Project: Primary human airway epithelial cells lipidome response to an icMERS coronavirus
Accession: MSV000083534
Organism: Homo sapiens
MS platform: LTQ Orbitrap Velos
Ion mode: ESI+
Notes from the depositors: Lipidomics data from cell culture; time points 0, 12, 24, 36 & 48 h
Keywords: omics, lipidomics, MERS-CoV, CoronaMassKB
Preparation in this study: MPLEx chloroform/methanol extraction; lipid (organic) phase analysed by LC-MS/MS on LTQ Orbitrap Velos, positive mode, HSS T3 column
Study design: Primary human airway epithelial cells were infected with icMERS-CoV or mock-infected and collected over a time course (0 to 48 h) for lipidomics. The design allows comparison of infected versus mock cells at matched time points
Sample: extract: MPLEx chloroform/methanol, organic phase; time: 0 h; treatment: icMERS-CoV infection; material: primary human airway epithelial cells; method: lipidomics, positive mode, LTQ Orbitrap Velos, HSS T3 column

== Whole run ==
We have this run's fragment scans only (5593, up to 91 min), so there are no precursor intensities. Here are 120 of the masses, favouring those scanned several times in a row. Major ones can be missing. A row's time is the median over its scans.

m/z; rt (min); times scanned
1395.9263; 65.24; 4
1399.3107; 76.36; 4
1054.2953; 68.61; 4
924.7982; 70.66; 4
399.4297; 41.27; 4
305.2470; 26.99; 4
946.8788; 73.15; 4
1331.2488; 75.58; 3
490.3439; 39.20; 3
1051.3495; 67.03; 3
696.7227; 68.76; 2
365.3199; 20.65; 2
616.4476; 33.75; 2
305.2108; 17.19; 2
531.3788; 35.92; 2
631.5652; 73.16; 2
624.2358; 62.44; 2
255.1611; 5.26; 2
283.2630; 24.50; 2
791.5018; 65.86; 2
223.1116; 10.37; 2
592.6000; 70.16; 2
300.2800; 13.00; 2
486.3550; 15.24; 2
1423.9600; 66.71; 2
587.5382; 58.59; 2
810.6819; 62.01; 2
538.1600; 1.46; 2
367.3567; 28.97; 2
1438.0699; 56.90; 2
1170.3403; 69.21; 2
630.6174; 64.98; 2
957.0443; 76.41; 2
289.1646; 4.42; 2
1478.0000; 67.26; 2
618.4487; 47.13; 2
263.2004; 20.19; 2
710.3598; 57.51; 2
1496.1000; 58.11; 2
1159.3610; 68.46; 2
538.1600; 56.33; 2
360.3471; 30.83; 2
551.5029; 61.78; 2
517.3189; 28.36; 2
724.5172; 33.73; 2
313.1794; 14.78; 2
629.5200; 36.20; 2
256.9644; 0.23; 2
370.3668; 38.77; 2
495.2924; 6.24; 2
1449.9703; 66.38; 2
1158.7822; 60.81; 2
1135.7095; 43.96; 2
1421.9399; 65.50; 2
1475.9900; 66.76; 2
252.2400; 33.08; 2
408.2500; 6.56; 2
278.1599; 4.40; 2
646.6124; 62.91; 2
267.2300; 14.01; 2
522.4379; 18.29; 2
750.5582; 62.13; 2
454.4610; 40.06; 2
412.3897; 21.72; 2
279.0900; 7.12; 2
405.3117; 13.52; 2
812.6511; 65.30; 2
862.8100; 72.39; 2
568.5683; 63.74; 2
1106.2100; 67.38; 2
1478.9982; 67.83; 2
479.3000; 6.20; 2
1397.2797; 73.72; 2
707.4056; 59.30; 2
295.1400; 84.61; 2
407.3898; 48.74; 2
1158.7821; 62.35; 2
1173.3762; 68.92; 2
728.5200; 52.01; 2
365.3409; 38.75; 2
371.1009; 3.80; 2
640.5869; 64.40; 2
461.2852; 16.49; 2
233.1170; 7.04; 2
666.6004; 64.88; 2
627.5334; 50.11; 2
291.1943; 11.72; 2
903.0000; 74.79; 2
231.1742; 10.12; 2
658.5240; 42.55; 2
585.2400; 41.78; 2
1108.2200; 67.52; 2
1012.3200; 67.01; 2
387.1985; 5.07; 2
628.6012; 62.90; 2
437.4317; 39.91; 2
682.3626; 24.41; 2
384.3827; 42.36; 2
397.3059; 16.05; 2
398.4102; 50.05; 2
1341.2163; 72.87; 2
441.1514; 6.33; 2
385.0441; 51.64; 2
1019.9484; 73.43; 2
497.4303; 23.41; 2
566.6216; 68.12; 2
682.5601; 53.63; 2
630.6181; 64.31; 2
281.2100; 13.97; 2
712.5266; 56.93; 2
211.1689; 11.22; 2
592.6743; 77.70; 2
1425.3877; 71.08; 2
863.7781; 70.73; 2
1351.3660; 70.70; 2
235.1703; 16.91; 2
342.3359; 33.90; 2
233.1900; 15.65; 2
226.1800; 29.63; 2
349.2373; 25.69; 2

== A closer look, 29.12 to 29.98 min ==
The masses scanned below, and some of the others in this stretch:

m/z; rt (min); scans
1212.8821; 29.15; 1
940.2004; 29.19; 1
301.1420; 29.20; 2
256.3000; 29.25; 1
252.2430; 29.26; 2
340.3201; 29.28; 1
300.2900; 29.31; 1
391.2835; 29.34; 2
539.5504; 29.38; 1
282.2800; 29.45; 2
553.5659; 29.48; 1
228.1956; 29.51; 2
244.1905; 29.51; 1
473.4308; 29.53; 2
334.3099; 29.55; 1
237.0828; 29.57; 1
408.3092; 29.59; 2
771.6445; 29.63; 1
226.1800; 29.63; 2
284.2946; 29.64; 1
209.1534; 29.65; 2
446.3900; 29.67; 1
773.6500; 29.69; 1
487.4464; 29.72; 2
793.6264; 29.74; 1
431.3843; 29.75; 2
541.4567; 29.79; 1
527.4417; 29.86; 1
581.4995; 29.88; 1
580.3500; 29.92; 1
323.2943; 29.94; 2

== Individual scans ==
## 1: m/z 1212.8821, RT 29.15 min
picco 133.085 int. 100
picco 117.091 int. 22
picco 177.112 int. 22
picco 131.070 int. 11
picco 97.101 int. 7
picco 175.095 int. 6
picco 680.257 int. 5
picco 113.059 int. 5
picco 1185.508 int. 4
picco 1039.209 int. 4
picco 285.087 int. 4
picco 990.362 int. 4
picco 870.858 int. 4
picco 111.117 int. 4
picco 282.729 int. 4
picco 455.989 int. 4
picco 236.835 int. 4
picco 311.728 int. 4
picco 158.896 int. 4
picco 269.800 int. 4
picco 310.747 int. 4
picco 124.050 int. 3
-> Ion C60H126NO22+, likely [M+NH4]+ of C60H122O22; structure open.
Peak formulas, by exact mass: 177.112: C8H17O4+; 133.085: C6H13O3+; 131.070: C6H11O3+; 117.091: C6H13O2+; 113.059: C6H9O2+; 111.117: C8H15+; 97.101: C7H13+
Ranked candidates for C60H122O22 [M+NH4]+: CCCCCCCCCCCCCCCCCCOCCOCCOCCOCCOCCOCCOCCOCCOCCOCCOCCOCCOCCOCCOCCOCCOCCOCCOCCOCCOCCO 49%; none of these 51%

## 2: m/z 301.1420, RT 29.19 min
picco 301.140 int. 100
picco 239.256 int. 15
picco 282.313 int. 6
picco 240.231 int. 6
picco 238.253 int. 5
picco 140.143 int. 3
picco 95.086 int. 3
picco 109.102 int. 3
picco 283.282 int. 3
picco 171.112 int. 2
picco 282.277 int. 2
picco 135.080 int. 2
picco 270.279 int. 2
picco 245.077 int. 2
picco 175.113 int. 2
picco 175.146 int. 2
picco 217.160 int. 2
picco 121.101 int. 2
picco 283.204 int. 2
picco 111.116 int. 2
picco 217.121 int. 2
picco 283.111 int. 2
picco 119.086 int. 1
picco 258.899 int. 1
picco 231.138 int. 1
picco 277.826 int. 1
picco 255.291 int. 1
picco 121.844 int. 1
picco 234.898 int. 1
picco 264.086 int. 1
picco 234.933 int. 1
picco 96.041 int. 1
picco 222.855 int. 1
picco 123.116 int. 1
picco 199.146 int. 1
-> Low-mass fragments fit 140.143 C9H18N+, 135.080 C9H11O+, 123.116 C9H15+, 121.101 C9H13+, 119.086 C9H11+, 109.102 C8H13+.

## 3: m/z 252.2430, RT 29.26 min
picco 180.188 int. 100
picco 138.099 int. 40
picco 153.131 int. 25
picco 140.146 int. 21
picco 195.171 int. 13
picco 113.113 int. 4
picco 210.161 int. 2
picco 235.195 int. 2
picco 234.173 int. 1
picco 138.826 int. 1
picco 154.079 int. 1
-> Ion C15H30N3+, likely [M+H]+ of C15H29N3; structure open. This scan alone may not settle the call.

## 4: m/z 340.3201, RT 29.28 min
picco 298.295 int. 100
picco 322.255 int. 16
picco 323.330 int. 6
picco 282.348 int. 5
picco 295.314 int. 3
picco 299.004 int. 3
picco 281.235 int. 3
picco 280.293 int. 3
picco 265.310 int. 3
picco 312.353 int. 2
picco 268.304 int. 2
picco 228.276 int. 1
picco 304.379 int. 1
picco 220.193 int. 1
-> Best ion formula, uncertain: C21H42NO2+. This scan alone may not settle the call. Much of the strong signal is not assigned to this ion.

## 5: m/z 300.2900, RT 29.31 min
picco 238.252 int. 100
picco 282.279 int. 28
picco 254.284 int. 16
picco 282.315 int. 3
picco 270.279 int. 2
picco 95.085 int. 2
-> Ion C18H38NO2+, likely [M+H]+ of C18H37NO2; structure open.
Peak formulas, by exact mass: 282.279: C18H36NO+ (H2O lost); 254.284: C17H36N+ (CH2O2 lost); 238.252: C16H32N+ (C2H6O2 lost)

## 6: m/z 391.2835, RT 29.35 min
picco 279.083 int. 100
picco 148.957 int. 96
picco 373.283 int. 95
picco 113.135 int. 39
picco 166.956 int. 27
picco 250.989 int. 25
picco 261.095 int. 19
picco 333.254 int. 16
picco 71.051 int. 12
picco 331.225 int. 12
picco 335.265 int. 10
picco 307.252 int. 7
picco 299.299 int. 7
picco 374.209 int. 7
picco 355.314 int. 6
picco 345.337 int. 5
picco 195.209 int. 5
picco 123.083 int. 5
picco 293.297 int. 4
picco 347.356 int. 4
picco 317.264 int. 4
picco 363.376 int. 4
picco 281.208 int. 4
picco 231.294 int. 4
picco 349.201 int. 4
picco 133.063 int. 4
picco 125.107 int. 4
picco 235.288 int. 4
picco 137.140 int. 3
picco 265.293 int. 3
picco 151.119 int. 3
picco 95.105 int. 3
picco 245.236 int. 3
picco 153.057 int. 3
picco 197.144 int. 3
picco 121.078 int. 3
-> Composition C24H39O4+; not identified further. This scan alone may not settle the call. Much of the strong signal is not assigned to this ion.

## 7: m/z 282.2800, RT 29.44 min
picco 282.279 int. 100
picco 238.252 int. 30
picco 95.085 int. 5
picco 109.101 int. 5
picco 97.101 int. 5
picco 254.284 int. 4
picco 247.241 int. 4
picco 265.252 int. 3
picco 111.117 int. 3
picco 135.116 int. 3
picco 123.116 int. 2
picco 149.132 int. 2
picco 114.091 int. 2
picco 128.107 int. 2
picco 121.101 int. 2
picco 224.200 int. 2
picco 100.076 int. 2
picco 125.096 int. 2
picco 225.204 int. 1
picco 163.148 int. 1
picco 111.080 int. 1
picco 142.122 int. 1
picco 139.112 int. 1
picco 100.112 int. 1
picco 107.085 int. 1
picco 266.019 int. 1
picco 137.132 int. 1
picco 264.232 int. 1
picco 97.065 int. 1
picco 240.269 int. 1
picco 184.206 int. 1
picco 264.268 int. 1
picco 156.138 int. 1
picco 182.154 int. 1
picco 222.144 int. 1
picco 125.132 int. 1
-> Ion C18H36NO+, likely [M+H]+ of C18H35NO; structure open.
Peak formulas, by exact mass: 282.279: C18H36NO+ precursor; 265.252: C18H33O+ (NH3 lost); 254.284: C17H36N+ (CO lost); 247.241: C18H31+ (H2O + NH3 lost); 238.252: C16H32N+ (C2H4O lost); 224.200: C14H26NO+ (C4H10 lost); 149.132: C11H17+; 135.116: C10H15+; 128.107: C7H14NO+; 125.096: C8H13O+; 123.116: C9H15+; 121.101: C9H13+; 114.091: C6H12NO+; 111.117: C8H15+; 111.080: C7H11O+; 109.101: C8H13+; 100.076: C5H10NO+; 97.101: C7H13+; 95.085: C7H11+

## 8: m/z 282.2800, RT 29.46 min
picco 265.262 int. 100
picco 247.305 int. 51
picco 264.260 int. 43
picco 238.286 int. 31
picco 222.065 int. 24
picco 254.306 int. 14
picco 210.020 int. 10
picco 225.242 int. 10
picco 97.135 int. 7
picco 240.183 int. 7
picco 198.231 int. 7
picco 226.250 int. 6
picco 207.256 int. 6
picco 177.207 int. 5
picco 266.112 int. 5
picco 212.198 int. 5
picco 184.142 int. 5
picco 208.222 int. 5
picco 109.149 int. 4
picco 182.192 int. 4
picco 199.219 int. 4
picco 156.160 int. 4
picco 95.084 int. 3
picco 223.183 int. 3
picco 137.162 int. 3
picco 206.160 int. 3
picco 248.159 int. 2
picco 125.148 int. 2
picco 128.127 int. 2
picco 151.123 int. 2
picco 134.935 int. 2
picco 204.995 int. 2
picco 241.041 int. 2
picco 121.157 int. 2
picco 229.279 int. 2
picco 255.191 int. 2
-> Best ion formula, uncertain: C18H36NO+. This scan alone may not settle the call. Much of the strong signal is not assigned to this ion.

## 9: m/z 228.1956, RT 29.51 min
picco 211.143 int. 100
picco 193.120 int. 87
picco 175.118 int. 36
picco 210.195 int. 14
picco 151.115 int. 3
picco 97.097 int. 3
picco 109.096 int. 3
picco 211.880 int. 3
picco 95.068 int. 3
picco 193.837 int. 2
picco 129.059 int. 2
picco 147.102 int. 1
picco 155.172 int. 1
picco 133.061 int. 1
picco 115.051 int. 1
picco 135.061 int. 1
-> Composition C13H26NO2+; not identified further. This scan alone may not settle the call. Much of the strong signal is not assigned to this ion.

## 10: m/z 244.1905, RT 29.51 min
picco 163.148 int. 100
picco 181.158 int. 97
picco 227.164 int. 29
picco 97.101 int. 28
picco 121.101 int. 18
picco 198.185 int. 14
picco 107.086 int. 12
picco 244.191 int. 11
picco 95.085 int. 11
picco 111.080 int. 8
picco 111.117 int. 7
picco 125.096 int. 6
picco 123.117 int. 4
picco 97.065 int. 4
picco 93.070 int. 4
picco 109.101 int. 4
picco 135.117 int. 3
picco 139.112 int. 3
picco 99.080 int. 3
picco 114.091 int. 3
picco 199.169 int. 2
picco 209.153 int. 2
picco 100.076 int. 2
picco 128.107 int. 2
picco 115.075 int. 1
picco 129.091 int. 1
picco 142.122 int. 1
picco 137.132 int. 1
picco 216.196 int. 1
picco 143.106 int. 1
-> Composition C13H26NO3+; not identified further.
Peak formulas, by exact mass: 244.191: C13H26NO3+ precursor; 227.164: C13H23O3+ (NH3 lost); 198.185: C12H24NO+ (CH2O2 lost); 181.158: C12H21O+ (CH5NO2 lost); 163.148: C12H19+; 125.096: C8H13O+; 123.117: C9H15+; 121.101: C9H13+; 111.117: C8H15+; 111.080: C7H11O+; 107.086: C8H11+; 97.101: C7H13+; 97.065: C6H9O+; 95.085: C7H11+; 93.070: C7H9+

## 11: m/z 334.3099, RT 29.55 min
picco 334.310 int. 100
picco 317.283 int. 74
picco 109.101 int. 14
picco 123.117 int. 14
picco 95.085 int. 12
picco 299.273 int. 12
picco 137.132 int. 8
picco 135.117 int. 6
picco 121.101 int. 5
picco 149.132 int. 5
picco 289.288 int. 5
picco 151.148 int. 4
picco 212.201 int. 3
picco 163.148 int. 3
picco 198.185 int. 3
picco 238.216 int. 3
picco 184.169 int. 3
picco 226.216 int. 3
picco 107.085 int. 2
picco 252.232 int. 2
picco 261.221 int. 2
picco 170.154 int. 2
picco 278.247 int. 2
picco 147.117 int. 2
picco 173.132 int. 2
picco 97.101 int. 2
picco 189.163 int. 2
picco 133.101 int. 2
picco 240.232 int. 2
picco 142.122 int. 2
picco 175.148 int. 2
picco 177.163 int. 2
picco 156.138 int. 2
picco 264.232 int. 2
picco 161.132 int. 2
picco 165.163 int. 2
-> Composition C22H40NO+; not identified further.
Peak formulas, by exact mass: 334.310: C22H40NO+ precursor; 317.283: C22H37O+ (NH3 lost); 299.273: C22H35+ (H2O + NH3 lost); 289.288: C21H37+ (CH3NO lost); 212.201: C13H26NO+; 198.185: C12H24NO+; 163.148: C12H19+; 151.148: C11H19+; 149.132: C11H17+; 137.132: C10H17+; 135.117: C10H15+; 123.117: C9H15+; 121.101: C9H13+; 109.101: C8H13+; 95.085: C7H11+

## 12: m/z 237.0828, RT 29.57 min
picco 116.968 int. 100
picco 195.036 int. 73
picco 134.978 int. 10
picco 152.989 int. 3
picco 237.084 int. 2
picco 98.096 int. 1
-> Likely inorganic or metal-containing ion.

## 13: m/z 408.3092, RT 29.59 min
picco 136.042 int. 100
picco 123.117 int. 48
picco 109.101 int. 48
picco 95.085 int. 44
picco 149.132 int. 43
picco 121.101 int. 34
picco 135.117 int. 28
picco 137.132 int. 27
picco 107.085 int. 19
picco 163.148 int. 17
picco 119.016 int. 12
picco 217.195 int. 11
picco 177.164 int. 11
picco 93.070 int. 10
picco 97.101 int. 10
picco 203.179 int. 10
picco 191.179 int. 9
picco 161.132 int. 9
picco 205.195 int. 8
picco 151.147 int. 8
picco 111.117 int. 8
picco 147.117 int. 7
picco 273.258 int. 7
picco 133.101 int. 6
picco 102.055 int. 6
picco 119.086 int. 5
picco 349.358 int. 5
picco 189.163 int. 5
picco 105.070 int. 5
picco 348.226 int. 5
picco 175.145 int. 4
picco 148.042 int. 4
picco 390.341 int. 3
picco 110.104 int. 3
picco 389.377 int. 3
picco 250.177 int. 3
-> Low-mass fragments fit 163.148 C12H19+, 161.132 C12H17+, 151.147 C11H19+, 149.132 C11H17+, 147.117 C11H15+, 137.132 C10H17+, 135.117 C10H15+, 133.101 C10H13+, 123.117 C9H15+, 121.101 C9H13+, 119.086 C9H11+, 111.117 C8H15+, 109.101 C8H13+, 107.085 C8H11+, 102.055 C4H8NO2+, 97.101 C7H13+, 95.085 C7H11+, 93.070 C7H9+.

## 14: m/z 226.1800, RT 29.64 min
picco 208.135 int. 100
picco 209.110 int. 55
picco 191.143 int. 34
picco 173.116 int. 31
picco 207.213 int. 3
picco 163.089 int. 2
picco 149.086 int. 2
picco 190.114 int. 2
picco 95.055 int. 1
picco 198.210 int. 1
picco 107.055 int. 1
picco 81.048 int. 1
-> Composition C13H24NO2+; not identified further. This scan alone may not settle the call. Much of the strong signal is not assigned to this ion.

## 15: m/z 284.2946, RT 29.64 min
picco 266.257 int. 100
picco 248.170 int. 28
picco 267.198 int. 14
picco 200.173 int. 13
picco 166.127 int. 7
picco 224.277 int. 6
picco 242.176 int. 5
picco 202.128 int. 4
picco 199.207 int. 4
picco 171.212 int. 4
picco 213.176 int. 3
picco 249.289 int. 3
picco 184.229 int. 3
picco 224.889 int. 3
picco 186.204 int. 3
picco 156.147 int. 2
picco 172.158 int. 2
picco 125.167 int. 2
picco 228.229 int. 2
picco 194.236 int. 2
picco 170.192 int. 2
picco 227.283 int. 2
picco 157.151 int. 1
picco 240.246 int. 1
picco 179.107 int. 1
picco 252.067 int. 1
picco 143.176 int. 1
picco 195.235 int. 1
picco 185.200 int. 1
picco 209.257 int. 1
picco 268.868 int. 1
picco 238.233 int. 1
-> Best ion formula, uncertain: C18H38NO+.

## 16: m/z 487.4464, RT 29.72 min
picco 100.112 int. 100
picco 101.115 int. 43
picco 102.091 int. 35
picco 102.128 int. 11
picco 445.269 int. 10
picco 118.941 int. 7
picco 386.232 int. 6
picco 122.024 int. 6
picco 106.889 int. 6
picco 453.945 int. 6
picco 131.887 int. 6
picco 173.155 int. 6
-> Low-mass fragments fit 102.128 C6H16N+, 102.091 C5H12NO+, 100.112 C6H14N+.

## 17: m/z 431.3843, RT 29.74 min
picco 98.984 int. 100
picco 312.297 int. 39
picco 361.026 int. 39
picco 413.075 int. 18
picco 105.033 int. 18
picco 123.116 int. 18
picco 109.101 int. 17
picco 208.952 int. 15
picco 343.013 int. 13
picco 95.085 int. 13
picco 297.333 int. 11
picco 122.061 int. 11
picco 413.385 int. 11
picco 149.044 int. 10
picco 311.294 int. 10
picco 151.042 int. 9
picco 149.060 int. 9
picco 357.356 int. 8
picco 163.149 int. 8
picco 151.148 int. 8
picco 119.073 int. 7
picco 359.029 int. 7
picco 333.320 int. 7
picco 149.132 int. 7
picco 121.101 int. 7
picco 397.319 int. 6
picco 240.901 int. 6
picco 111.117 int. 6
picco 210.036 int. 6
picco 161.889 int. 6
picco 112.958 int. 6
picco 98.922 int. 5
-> Low-mass fragments fit 151.148 C11H19+, 149.132 C11H17+, 123.116 C9H15+, 122.061 C7H8NO+, 121.101 C9H13+, 111.117 C8H15+, 109.101 C8H13+, 95.085 C7H11+.

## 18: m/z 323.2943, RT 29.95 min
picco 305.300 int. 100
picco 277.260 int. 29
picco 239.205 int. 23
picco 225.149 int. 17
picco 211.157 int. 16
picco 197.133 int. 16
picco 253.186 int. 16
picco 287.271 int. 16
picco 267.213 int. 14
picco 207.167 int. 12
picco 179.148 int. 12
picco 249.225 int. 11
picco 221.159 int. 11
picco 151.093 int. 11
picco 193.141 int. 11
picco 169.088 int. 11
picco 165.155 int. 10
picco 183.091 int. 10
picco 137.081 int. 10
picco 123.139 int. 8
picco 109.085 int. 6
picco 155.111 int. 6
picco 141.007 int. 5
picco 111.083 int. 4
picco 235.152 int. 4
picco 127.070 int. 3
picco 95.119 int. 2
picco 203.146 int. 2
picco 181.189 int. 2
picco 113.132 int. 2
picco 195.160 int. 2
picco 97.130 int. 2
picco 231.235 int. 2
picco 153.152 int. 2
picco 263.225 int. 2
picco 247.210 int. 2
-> Composition C21H39O2+; not identified further. This scan alone may not settle the call. Much of the strong signal is not assigned to this ion.

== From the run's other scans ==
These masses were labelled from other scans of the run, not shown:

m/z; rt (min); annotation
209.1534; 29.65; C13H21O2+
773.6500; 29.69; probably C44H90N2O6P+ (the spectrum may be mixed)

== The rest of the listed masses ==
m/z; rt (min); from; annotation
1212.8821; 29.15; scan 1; probably C60H122O22 [M+NH4]+
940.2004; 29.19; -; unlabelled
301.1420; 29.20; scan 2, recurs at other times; unlabelled (perhaps background, or a peak's tail)
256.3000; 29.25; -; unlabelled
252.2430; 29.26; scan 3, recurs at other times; probably C15H29N3 [M+H]+ (perhaps background, or a peak's tail)
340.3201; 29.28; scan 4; tentatively C21H42NO2+ (the spectrum may be mixed)
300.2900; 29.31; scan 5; probably C18H37NO2 [M+H]+
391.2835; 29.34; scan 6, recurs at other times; probably C24H39O4+ (the spectrum may be mixed) (perhaps background, or a peak's tail)
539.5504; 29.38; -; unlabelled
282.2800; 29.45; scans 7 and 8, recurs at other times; probably C18H35NO [M+H]+ (perhaps background, or a peak's tail)
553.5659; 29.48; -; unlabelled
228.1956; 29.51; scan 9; probably C13H26NO2+ (the spectrum may be mixed)
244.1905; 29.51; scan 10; C13H26NO3+
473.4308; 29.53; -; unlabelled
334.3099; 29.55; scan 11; C22H40NO+
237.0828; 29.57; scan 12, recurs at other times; probably an inorganic or metal-containing ion (perhaps background, or a peak's tail)
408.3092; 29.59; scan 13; unlabelled
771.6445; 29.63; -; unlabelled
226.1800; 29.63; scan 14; probably C13H24NO2+ (the spectrum may be mixed)
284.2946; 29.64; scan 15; tentatively C18H38NO+
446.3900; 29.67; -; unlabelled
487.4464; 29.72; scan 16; unlabelled
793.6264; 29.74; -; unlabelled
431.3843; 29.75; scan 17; unlabelled
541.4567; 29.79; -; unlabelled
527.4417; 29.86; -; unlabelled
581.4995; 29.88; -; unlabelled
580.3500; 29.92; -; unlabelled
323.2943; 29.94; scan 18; probably C21H39O2+ (the spectrum may be mixed)